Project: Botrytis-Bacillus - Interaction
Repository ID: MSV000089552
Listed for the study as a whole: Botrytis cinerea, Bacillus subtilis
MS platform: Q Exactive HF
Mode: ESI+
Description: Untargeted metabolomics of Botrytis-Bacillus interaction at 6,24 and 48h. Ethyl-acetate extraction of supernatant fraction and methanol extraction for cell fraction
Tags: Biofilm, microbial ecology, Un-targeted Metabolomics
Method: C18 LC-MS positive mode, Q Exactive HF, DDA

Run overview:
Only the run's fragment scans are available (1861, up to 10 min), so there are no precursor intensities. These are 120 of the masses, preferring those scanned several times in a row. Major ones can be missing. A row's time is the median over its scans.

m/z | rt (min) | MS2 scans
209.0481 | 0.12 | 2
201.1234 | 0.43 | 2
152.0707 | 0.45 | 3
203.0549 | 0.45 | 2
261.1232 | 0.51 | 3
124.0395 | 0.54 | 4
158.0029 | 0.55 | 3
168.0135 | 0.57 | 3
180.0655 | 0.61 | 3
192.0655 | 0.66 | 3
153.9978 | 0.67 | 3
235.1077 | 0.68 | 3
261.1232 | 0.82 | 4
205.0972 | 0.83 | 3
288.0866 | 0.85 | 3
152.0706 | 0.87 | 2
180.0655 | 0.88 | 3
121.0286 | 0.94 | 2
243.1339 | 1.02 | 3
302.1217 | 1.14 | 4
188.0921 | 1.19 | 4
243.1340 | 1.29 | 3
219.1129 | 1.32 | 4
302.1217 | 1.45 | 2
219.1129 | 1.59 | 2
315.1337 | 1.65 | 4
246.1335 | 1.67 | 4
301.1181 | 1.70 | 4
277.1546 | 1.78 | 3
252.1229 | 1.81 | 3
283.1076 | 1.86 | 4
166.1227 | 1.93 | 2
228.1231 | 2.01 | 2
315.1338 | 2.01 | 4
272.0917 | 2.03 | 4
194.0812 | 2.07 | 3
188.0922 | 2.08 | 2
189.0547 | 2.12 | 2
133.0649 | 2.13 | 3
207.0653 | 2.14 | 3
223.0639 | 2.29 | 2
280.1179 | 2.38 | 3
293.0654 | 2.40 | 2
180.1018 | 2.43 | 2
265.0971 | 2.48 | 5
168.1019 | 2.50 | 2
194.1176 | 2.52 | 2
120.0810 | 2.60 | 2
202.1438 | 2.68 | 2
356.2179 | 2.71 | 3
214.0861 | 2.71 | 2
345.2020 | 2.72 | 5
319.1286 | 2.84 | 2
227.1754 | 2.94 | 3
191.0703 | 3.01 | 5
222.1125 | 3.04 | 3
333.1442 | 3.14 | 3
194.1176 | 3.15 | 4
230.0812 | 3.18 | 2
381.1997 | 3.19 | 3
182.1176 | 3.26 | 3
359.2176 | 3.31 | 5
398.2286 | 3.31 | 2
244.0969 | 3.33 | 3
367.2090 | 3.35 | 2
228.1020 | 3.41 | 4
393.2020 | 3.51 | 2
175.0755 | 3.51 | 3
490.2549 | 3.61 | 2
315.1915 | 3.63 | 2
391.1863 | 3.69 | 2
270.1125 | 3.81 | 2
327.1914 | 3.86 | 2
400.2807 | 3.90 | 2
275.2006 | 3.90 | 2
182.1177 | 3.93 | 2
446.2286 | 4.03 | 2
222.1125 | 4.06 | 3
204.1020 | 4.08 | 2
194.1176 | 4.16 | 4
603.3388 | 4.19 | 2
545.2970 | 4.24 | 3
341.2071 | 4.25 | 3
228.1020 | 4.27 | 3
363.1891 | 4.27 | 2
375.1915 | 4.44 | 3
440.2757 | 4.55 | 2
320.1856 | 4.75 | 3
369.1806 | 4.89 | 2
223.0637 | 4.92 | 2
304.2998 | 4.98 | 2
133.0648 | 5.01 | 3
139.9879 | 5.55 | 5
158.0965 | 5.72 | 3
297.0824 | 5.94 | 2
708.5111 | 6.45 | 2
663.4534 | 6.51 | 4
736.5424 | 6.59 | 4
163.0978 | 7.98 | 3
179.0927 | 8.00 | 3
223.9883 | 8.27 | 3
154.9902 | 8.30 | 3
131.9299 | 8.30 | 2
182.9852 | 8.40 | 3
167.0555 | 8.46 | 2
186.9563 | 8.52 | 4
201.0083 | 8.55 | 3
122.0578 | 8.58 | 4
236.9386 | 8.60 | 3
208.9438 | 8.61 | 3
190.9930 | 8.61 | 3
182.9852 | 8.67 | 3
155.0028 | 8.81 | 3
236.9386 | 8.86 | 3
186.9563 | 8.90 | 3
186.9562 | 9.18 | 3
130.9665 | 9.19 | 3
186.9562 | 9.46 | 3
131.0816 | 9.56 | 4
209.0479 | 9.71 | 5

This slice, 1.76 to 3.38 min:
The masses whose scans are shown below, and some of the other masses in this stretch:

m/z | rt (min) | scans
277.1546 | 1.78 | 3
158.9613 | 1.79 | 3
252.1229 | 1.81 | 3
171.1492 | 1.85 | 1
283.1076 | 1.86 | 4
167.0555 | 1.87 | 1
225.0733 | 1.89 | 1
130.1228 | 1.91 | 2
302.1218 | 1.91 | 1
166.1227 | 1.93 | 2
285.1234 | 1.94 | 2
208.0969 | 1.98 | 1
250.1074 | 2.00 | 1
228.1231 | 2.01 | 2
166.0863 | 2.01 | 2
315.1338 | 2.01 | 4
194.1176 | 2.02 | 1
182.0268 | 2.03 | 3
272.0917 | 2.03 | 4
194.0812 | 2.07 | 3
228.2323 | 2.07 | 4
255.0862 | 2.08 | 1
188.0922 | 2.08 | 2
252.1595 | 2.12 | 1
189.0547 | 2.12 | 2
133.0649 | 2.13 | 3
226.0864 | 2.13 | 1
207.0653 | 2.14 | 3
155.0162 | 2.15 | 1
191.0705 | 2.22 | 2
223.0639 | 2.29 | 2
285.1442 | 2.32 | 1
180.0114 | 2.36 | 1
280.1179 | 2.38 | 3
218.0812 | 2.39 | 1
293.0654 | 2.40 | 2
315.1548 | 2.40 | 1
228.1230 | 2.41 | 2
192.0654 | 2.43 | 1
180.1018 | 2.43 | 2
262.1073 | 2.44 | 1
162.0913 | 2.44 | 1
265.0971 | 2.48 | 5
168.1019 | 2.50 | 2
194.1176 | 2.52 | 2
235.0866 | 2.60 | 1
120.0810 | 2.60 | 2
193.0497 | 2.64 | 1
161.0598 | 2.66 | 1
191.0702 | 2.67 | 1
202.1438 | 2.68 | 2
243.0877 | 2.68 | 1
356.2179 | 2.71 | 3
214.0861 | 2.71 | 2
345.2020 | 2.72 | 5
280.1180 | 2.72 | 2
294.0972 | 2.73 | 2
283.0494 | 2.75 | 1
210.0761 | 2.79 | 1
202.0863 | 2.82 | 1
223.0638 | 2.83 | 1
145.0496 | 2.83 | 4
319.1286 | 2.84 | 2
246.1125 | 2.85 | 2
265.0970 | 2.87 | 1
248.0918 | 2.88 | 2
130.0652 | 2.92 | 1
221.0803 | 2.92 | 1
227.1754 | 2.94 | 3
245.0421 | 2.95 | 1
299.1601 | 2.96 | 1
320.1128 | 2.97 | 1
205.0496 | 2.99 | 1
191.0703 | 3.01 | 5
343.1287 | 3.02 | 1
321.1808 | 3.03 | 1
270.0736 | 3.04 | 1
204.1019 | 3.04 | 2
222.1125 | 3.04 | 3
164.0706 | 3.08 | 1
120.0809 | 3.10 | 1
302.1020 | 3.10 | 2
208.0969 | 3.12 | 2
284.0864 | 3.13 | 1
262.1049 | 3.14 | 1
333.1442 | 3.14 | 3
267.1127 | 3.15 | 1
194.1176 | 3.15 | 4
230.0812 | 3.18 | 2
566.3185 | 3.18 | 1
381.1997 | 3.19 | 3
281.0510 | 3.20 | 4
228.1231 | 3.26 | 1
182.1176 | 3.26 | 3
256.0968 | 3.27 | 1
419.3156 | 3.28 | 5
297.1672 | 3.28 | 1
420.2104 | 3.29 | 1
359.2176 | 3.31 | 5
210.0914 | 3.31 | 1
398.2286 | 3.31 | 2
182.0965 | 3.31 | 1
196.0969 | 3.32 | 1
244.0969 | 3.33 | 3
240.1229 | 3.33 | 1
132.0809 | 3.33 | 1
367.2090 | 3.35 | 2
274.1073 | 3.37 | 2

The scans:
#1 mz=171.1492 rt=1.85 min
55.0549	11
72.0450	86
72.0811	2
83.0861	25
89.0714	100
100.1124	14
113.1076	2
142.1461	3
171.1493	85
Likely formula C9H18N2O ([M+H]+, ion C9H19N2O+). (p = 0.90).
Possible structures for C9H18N2O [M+H]+ (probability):
3-Cyclohexyl-1,1-dimethylurea, CN(C)C(=O)NC1CCCCC1: 28%
other: 72%
Peak formulas, by exact mass:
171.1493 C9H19N2O+ precursor
100.1124 C6H14N+ loss of C3H5NO
89.0714 C3H9N2O+ loss of C6H10
83.0861 C6H11+ loss of C3H8N2O
72.0450 C3H6NO+ loss of C6H13N
55.0549 C4H7+ loss of C5H12N2O

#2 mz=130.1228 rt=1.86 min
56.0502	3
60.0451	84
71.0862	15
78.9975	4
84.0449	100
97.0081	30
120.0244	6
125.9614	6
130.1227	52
Likely formula C7H15NO ([M+H]+, ion C7H16NO+).

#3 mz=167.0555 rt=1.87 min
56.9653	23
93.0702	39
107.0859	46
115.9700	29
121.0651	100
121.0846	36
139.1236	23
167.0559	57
Reads as inorganic or metal-containing ion. This scan alone may not settle the call. (p = 0.78)

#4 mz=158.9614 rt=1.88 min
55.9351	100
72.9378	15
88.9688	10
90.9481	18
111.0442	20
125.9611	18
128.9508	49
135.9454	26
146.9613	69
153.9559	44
Reads as salt cluster ion. (p = 0.80)

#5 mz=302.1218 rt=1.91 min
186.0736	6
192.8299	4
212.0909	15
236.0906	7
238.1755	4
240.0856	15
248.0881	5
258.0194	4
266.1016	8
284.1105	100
Ion formula C16H17N2O4+; adduct and structure open. The selected precursor is its M+1 isotope peak.

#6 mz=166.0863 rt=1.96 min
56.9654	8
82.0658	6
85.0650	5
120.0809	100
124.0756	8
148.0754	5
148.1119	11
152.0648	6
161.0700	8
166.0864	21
Likely formula C9H11NO2 ([M+H]+, ion C9H12NO2+). (p = 0.79).
Possible structures for C9H11NO2 [M+H]+ (probability):
Phenylalanine, NC(Cc1ccccc1)C(=O)O: 13%
other: 87%
Peak formulas, by exact mass:
166.0864 C9H12NO2+ precursor
148.0754 C9H10NO+ loss of H2O
124.0756 C7H10NO+ loss of C2H2O
120.0809 C8H10N+ loss of CH2O2
85.0650 C5H9O+ loss of C4H3NO
82.0658 C5H8N+ loss of C4H4O2

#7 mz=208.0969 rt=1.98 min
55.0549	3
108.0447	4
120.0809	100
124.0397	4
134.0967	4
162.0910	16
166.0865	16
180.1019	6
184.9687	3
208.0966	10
[M+H]+ of C11H13NO3, probably N-acetylphenylalanine, CC(=O)NC(Cc1ccccc1)C(=O)O. (p = 0.88).
Possible structures for C11H13NO3 [M+H]+ (probability):
N-acetylphenylalanine, CC(=O)NC(Cc1ccccc1)C(=O)O: 88%
other: 12%
Peak formulas, by exact mass:
208.0966 C11H14NO3+ precursor
180.1019 C10H14NO2+ loss of CO
166.0865 C9H12NO2+ loss of C2H2O
162.0910 C10H12NO+ loss of CH2O2
124.0397 C6H6NO2+ loss of C5H8O
120.0809 C8H10N+ phenylalanine immonium

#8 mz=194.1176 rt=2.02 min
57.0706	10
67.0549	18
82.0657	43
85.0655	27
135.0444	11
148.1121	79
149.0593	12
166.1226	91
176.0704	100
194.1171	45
Ion formula C11H16NO2+; adduct and structure open. (p = 0.99).
Peak formulas, by exact mass:
194.1171 C11H16NO2+ precursor
166.1226 C10H16NO+ loss of CO
149.0593 C9H9O2+ loss of C2H7N
148.1121 C10H14N+ loss of CH2O2
135.0444 C8H7O2+ loss of C3H9N
85.0655 C5H9O+ loss of C6H7NO
82.0657 C5H8N+ loss of C6H8O2
67.0549 C5H7+ loss of C6H9NO2
57.0706 C4H9+ loss of C7H7NO2

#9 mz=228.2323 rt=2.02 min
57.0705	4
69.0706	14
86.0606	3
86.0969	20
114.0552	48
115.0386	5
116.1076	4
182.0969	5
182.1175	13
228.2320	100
Best ion formula, uncertain: C14H30NO+.

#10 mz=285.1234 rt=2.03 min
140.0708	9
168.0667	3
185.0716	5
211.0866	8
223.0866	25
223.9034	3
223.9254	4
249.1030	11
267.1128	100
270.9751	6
[M+H]+ of C16H16N2O3; a weak lead is Fusarindole D, O=C(CCC(O)CO)c1nccc2c1[nH]c1ccccc12 or something close to it. (p = 0.51). Class: Harmala alkaloids.
Possible structures for C16H16N2O3 [M+H]+ (probability):
Fusarindole D, O=C(CCC(O)CO)c1nccc2c1[nH]c1ccccc12: 31%
Fusarindole E, O=C(c1nccc2c1[nH]c1ccccc12)C(O)CCCO: 8%
CC(O)C(O)CC(=O)c1nccc2c1[nH]c1ccccc12 (in silico): 3%
other: 58%
Peak formulas, by exact mass:
267.1128 C16H15N2O2+ loss of H2O
249.1030 C16H13N2O+ loss of 2 H2O
223.0866 C14H11N2O+ loss of C2H6O2
211.0866 C13H11N2O+ loss of C3H6O2
185.0716 C11H9N2O+ loss of C5H8O2
140.0708 C7H10NO2+ loss of C9H7NO

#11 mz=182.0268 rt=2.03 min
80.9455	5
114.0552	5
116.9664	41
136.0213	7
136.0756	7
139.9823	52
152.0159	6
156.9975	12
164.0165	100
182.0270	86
Likely formula C8H7NO2S ([M+H]+, ion C8H8NO2S+).

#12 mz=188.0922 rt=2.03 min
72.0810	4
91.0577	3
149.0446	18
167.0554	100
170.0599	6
Reads as siloxane background ion. (p = 0.95)

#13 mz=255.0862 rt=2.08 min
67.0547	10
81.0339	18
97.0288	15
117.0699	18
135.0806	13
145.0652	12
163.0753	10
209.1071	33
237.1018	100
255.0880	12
Low-mass fragments fit 135.0806 C9H11O+, 117.0699 C9H9+, 97.0288 C5H5O2+, 81.0339 C5H5O+, 67.0547 C5H7+.

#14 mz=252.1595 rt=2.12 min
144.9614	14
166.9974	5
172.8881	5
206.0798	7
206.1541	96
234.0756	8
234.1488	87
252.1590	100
Likely formula C14H21NO3 ([M+H]+, ion C14H22NO3+). (p = 0.83).
Peak formulas, by exact mass:
252.1590 C14H22NO3+ precursor
234.1488 C14H20NO2+ loss of H2O
206.1541 C13H20NO+ loss of CH2O2

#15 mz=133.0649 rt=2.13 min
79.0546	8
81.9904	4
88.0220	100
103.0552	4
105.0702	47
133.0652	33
Ion formula C9H9O+; adduct and structure open. Much of the strong signal is not assigned to this ion.

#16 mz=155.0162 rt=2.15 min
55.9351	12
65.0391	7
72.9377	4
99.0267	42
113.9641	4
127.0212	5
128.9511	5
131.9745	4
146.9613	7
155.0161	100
Neutral losses: CO to 127.0212. Candidate ion formulas, none certain: C7H7O2S+ 0.78. Assuming C7H7O2S+: fragments: 127.0212 C6H7OS+, 99.0267 C5H7S+, 65.0391 C5H5+.

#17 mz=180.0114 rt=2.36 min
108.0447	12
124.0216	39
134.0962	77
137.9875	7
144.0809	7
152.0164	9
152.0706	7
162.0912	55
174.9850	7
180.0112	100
Neutral losses: CO to 152.0164. Low-mass fragments fit 108.0447 C6H6NO+.

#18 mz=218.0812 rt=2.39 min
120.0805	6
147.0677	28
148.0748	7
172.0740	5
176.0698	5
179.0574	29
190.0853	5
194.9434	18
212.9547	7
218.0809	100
Ion formula C12H12NO3+; adduct and structure open. This scan alone may not settle the call. (p = 0.97).
Possible structures for C12H11NO3 [M+H]+ (probability):
N-(1,3-benzodioxol-5-yl)pent-4-ynamide, C#CCCC(=O)Nc1ccc2c(c1)OCO2: 17%
other: 83%
Peak formulas, by exact mass:
218.0809 C12H12NO3+ precursor
179.0574 C9H9NO3+•
147.0677 C9H9NO+•
120.0805 C8H10N+ loss of C4H2O3

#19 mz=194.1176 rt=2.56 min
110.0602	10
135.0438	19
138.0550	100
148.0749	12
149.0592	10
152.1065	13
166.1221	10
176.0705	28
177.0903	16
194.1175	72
Likely formula C11H15NO2 ([M+H]+, ion C11H16NO2+). (p = 0.73).
Possible structures for C11H15NO2 [M+H]+ (probability):
Butyl 4-aminobenzoate, CCCCOC(=O)c1ccc(N)cc1: 6%
Tert-butyl 3-aminobenzoate, CC(C)(C)OC(=O)c1cccc(N)c1: 4%
other: 90%
Peak formulas, by exact mass:
194.1175 C11H16NO2+ precursor
166.1221 C10H16NO+ loss of CO
152.1065 C9H14NO+ loss of C2H2O
149.0592 C9H9O2+ loss of C2H7N
138.0550 C7H8NO2+ loss of C4H8
135.0438 C8H7O2+ loss of C3H9N
110.0602 C6H8NO+ loss of C5H8O

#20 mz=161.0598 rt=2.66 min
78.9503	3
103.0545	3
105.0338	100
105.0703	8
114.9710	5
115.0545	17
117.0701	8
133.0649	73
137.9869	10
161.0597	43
[M+H-H2O]+ of C10H10O3, probably 3-Benzoylpropionic acid, O=C(O)CCC(=O)c1ccccc1. (p = 0.80).
Possible structures for C10H10O3 [M+H-H2O]+ (probability):
3-Benzoylpropionic acid, O=C(O)CCC(=O)c1ccccc1: 80%
other: 20%
Peak formulas, by exact mass:
161.0597 C10H9O2+ precursor
133.0649 C9H9O+ loss of CO
117.0701 C9H9+ loss of CO2
115.0545 C9H7+ loss of CH2O2
105.0703 C8H9+ loss of C2O2
105.0338 C7H5O+ benzoyl

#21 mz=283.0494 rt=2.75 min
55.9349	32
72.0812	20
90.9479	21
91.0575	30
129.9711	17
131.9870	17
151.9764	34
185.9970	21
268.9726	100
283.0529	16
Reads as inorganic or metal-containing ion. (p = 0.80)

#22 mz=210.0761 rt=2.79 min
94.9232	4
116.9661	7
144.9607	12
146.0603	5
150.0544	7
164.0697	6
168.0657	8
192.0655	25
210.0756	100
Best ion formula, uncertain: C10H12NO4+. This ion alone may not settle the call. (p = 0.84).
Peak formulas, by exact mass:
210.0756 C10H12NO4+ precursor
192.0655 C10H10NO3+ loss of H2O
168.0657 C8H10NO3+ loss of C2H2O
150.0544 C8H8NO2+ loss of C2H4O2
146.0603 C9H8NO+ loss of CH2O2 + H2O

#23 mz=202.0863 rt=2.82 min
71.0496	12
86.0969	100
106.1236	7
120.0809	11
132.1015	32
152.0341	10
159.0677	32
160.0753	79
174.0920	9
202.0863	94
Ion formula C12H12NO2+; adduct and structure open. (p = 0.99).
Peak formulas, by exact mass:
202.0863 C12H12NO2+ precursor
174.0920 C11H12NO+ loss of CO
160.0753 C10H10NO+ loss of C2H2O
159.0677 C10H9NO+•
120.0809 C8H10N+ loss of C4H2O2
71.0496 C4H7O+ loss of C8H5NO

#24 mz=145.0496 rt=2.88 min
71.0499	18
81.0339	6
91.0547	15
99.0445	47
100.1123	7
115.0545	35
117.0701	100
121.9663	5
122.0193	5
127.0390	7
Ion formula C6H9O4+; adduct and structure open. Possibly formed in the source. Much of the strong signal is not assigned to this ion.

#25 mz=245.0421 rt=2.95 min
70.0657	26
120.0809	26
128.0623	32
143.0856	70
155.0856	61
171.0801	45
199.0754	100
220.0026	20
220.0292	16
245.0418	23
Low-mass fragments fit 70.0657 C4H8N+.

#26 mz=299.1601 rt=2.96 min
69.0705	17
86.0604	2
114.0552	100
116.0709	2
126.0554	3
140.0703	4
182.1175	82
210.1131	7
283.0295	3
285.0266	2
Best ion formula, uncertain: C14H23N2O5+. (p = 0.66).
Peak formulas, by exact mass:
210.1131 C11H16NO3+ loss of C3H7NO2
182.1175 C10H16NO2+ loss of C4H7NO3
140.0703 C7H10NO2+ loss of C7H13NO3
114.0552 C5H8NO2+ loss of C9H15NO3
69.0705 C5H9+

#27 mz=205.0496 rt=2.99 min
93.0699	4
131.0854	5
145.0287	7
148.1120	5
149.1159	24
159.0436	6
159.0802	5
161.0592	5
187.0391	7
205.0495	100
Likely formula C11H8O4 ([M+H]+, ion C11H9O4+).

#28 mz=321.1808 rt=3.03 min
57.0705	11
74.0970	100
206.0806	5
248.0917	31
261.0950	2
Likely formula C17H24N2O4 ([M+H]+, ion C17H25N2O4+). (p = 0.84).
Peak formulas, by exact mass:
248.0917 C13H14NO4+ loss of C4H11N
206.0806 C11H12NO3+ loss of C6H13NO
74.0970 C4H12N+
57.0705 C4H9+

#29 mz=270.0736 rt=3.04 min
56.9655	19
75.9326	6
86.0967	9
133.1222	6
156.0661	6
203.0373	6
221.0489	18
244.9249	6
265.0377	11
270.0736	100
Best ion formula, uncertain: C13H13NNaO4+. This ion alone may not settle the call.

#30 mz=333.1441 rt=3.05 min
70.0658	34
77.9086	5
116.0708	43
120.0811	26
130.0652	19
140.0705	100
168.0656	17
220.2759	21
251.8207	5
[M+H]+ of C17H20N2O5; a weak lead is CC(=O)C(=O)NC(Cc1ccccc1)C(=O)N1CCCC1C(=O)O or something close to it. (p = 0.52).
Peak formulas, by exact mass:
168.0656 C8H10NO3+ loss of C9H11NO2
140.0705 C7H10NO2+ loss of C10H11NO3
130.0652 C9H8N+
120.0811 C8H10N+
116.0708 C5H10NO2+
70.0658 C4H8N+

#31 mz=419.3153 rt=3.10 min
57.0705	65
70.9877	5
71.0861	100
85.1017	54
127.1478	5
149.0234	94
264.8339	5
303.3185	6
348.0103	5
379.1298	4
Likely formula C26H42O4 ([M+H]+, ion C26H43O4+). (p = 0.97). Class: Benzene and substituted derivatives.
Peak formulas, by exact mass:
149.0234 C8H5O3+
127.1478 C9H19+
85.1017 C6H13+
71.0861 C5H11+
57.0705 C4H9+

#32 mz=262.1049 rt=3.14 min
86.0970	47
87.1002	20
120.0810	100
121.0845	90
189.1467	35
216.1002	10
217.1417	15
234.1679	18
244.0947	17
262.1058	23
Likely formula C12H17NO4 ([M+Na]+, ion C12H17NNaO4+).

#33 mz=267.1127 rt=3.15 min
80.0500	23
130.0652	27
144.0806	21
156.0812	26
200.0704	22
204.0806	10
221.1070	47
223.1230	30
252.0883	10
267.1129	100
Likely formula C16H14N2O2 ([M+H]+, ion C16H15N2O2+). (p = 0.88).
Possible structures for C16H14N2O2 [M+H]+ (probability):
O=C(O)C1Cc2c([nH]c3ccccc23)C2C=CC=CN12 (in silico): 13%
other: 87%
Peak formulas, by exact mass:
267.1129 C16H15N2O2+ precursor
223.1230 C15H15N2+ loss of CO2
221.1070 C15H13N2+ loss of CH2O2
204.0806 C15H10N+ loss of CH5NO2
200.0704 C12H10NO2+ loss of C4H5N
156.0812 C11H10N+ loss of C5H5NO2
144.0806 C10H10N+ loss of C6H5NO2
130.0652 C9H8N+ loss of C7H7NO2
80.0500 C5H6N+ loss of C11H9NO2

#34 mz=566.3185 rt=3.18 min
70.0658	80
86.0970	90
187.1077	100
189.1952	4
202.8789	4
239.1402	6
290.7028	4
Best ion formula, uncertain: C27H44N5O8+. This ion alone may not settle the call. (p = 0.81).
Peak formulas, by exact mass:
239.1402 C12H19N2O3+
187.1077 C8H15N2O3+
86.0970 C5H12N+
70.0658 C4H8N+

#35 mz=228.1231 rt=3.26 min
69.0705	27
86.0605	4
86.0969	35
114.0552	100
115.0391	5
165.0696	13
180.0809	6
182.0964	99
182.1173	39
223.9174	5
Best ion formula, uncertain: C11H18NO4+. (p = 0.70). Class: Carboxylic acids and derivatives.
Peak formulas, by exact mass:
182.1173 C10H16NO2+ loss of CH2O2
115.0391 C5H7O3+ loss of C6H11NO
114.0552 C5H8NO2+ loss of C6H10O2
86.0969 C5H12N+ loss of C6H6O4
69.0705 C5H9+ loss of C6H9NO4

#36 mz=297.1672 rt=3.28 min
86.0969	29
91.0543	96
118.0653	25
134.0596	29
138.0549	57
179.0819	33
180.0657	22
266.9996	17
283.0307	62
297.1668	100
Low-mass fragments fit 118.0653 C8H8N+, 91.0543 C7H7+, 86.0969 C5H12N+.

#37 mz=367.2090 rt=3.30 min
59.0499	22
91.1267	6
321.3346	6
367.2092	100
Best ion formula, uncertain: C18H32NaO6+. This scan alone may not settle the call. (p = 0.87).
Peak formulas, by exact mass:
367.2092 C18H32NaO6+ precursor
59.0499 C3H7O+

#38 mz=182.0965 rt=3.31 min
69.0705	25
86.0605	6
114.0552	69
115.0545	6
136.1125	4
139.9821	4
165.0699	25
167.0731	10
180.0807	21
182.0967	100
Likely formula C13H11N ([M+H]+, ion C13H12N+).

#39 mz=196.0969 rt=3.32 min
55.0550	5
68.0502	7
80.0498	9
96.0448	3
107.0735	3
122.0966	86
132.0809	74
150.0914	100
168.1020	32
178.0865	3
[M+H]+ of C10H13NO3; best candidate, uncertain: 2-(2-formylpyrrol-1-yl)-3-methylbutanoic acid, CC(C)C(C(=O)O)n1cccc1C=O. (p = 0.56).
Possible structures for C10H13NO3 [M+H]+ (probability):
2-(2-formylpyrrol-1-yl)-3-methylbutanoic acid, CC(C)C(C(=O)O)n1cccc1C=O: 56%
5-formyl-4-(2-methylpropyl)-1H-pyrrole-3-carboxylic acid, CC(C)Cc1c(C(=O)O)c[nH]c1C=O: 4%
3-tert-butyl-4-formyl-1H-pyrrole-2-carboxylic acid, CC(C)(C)c1c(C=O)c[nH]c1C(=O)O: 3%
other: 37%
Peak formulas, by exact mass:
168.1020 C9H14NO2+ loss of CO
150.0914 C9H12NO+ loss of CH2O2
132.0809 C9H10N+ loss of CH2O2 + H2O
122.0966 C8H12N+ loss of C2H2O3
80.0498 C5H6N+ loss of C5H8O3
68.0502 C4H6N+ loss of C6H8O3
55.0550 C4H7+ loss of C6H7NO3

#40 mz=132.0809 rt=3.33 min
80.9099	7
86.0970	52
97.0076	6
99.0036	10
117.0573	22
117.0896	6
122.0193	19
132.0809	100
Ion formula C9H10N+; adduct and structure open. Possibly formed in the source.

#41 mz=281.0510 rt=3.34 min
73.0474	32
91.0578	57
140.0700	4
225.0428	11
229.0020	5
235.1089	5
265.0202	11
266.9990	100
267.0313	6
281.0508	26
Reads as siloxane background ion. (p = 0.95)

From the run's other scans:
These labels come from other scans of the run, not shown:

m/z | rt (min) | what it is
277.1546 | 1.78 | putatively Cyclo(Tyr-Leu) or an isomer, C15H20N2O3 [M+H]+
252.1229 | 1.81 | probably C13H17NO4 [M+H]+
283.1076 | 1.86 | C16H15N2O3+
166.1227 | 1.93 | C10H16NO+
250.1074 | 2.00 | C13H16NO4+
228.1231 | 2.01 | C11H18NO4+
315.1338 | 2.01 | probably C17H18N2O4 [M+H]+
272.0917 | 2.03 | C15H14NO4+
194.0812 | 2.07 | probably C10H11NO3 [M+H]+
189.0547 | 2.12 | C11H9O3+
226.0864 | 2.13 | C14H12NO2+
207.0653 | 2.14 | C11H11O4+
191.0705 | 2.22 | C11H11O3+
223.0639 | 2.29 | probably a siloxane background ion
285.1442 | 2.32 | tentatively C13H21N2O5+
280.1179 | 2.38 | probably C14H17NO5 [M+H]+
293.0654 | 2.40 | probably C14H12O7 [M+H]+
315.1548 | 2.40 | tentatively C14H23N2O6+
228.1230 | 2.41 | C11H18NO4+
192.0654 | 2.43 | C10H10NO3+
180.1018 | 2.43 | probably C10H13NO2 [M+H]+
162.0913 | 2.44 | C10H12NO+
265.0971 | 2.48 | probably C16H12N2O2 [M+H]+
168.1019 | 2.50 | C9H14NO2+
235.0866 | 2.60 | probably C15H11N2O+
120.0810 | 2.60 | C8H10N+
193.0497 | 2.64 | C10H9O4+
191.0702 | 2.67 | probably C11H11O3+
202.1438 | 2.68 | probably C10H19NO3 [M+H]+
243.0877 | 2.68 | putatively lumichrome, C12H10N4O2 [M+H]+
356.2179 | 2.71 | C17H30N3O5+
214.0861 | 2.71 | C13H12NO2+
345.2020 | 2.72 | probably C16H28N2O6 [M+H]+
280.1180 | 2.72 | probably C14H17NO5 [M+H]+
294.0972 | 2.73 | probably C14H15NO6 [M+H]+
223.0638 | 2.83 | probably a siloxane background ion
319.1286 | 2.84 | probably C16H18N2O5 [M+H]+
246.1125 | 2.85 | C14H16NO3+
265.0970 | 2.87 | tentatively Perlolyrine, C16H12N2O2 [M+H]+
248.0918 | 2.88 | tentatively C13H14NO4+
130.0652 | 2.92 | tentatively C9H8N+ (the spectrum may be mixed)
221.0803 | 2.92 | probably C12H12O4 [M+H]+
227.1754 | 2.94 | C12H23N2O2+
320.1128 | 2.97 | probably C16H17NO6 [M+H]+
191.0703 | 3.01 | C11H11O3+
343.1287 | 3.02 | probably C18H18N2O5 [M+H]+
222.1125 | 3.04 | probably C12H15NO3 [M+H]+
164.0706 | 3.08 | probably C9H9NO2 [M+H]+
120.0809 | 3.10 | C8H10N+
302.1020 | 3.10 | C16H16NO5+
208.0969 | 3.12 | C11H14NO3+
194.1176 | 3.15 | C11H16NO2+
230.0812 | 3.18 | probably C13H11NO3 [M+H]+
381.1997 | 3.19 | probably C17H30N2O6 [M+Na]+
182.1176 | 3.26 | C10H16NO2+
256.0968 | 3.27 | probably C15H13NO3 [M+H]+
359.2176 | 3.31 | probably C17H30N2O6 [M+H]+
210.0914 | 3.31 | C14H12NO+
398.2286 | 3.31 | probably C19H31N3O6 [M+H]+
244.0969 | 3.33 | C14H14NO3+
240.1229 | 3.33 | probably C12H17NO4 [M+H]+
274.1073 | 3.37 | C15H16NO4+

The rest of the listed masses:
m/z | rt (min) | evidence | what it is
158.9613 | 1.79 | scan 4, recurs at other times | probably a salt cluster ion (perhaps background, or a peak's tail)
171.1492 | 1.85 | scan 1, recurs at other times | probably C9H18N2O [M+H]+ (perhaps background, or a peak's tail)
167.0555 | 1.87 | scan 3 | probably an inorganic or metal-containing ion
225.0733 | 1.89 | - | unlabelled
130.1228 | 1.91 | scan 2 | probably C7H15NO [M+H]+
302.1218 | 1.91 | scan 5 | perhaps an isotope peak of C16H17N2O4+
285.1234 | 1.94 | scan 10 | tentatively Fusarindole D or an isomer, C16H16N2O3 [M+H]+
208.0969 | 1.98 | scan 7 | likely N-acetylphenylalanine, C11H13NO3 [M+H]+
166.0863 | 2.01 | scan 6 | probably C9H11NO2 [M+H]+
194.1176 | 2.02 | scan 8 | C11H16NO2+
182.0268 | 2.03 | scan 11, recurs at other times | probably C8H7NO2S [M+H]+ (perhaps background, or a peak's tail)
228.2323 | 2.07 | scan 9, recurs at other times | tentatively C14H30NO+ (perhaps background, or a peak's tail)
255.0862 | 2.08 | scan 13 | unlabelled
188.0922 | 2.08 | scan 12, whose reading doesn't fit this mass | unlabelled
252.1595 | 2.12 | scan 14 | probably C14H21NO3 [M+H]+
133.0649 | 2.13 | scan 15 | probably C9H9O+ (the spectrum may be mixed)
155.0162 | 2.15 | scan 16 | unlabelled
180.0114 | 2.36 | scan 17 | unlabelled
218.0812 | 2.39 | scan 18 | probably C12H12NO3+
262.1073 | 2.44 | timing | probably [M+H-H2O]+ of the molecule that gives 280.1179 (C14H17NO5)
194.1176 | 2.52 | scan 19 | probably C11H15NO2 [M+H]+
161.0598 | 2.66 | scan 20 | likely 3-Benzoylpropionic acid, C10H10O3 [M+H-H2O]+
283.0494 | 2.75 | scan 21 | probably an inorganic or metal-containing ion
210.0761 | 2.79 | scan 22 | tentatively C10H12NO4+
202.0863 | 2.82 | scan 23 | C12H12NO2+
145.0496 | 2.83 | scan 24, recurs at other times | probably C6H9O4+ (the spectrum may be mixed) (perhaps background, or a peak's tail)
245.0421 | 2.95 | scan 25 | unlabelled
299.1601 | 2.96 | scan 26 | tentatively C14H23N2O5+
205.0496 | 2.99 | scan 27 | probably C11H8O4 [M+H]+
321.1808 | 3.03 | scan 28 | probably C17H24N2O4 [M+H]+
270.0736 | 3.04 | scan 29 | tentatively C13H13NNaO4+
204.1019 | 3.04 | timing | probably [M+H-H2O]+ of the molecule that gives 222.1125 (C12H15NO3)
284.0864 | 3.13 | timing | probably [M+2Na-H]+ of the molecule that gives 262.1049 (C12H17NO4)
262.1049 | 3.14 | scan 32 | probably C12H17NO4 [M+Na]+
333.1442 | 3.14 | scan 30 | tentatively CC(=O)C(=O)NC(Cc1ccccc1)C(=O)N1CCCC1C(=O)O or an isomer, C17H20N2O5 [M+H]+
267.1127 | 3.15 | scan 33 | probably C16H14N2O2 [M+H]+
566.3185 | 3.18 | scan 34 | tentatively C27H44N5O8+
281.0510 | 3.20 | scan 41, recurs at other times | probably a siloxane background ion (perhaps background, or a peak's tail)
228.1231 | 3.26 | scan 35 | tentatively C11H18NO4+
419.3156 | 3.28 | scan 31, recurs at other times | probably C26H42O4 [M+H]+ (perhaps background, or a peak's tail)
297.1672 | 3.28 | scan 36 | unlabelled
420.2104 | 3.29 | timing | probably [M+Na]+ of the molecule that gives 398.2286 (C19H31N3O6)
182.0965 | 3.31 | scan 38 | probably C13H11N [M+H]+
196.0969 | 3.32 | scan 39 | tentatively 2-(2-formylpyrrol-1-yl)-3-methylbutanoic acid, C10H13NO3 [M+H]+
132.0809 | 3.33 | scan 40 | probably C9H10N+
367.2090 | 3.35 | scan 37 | tentatively C18H32NaO6+

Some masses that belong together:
- At 2.38 min, 2 masses probably come from one molecule, C14H17NO5: 280.1179 [M+H]+ and 262.1073 [M+H-H2O]+.
- At 3.04 min, 2 masses probably come from one molecule, C12H15NO3: 222.1125 [M+H]+ and 204.1019 [M+H-H2O]+.
- At 3.14 min, 2 masses probably come from one molecule, C12H17NO4: 262.1049 [M+Na]+ and 284.0864 [M+2Na-H]+.
- At 3.31 min, 2 masses probably come from one molecule, C19H31N3O6: 398.2286 [M+H]+ and 420.2104 [M+Na]+.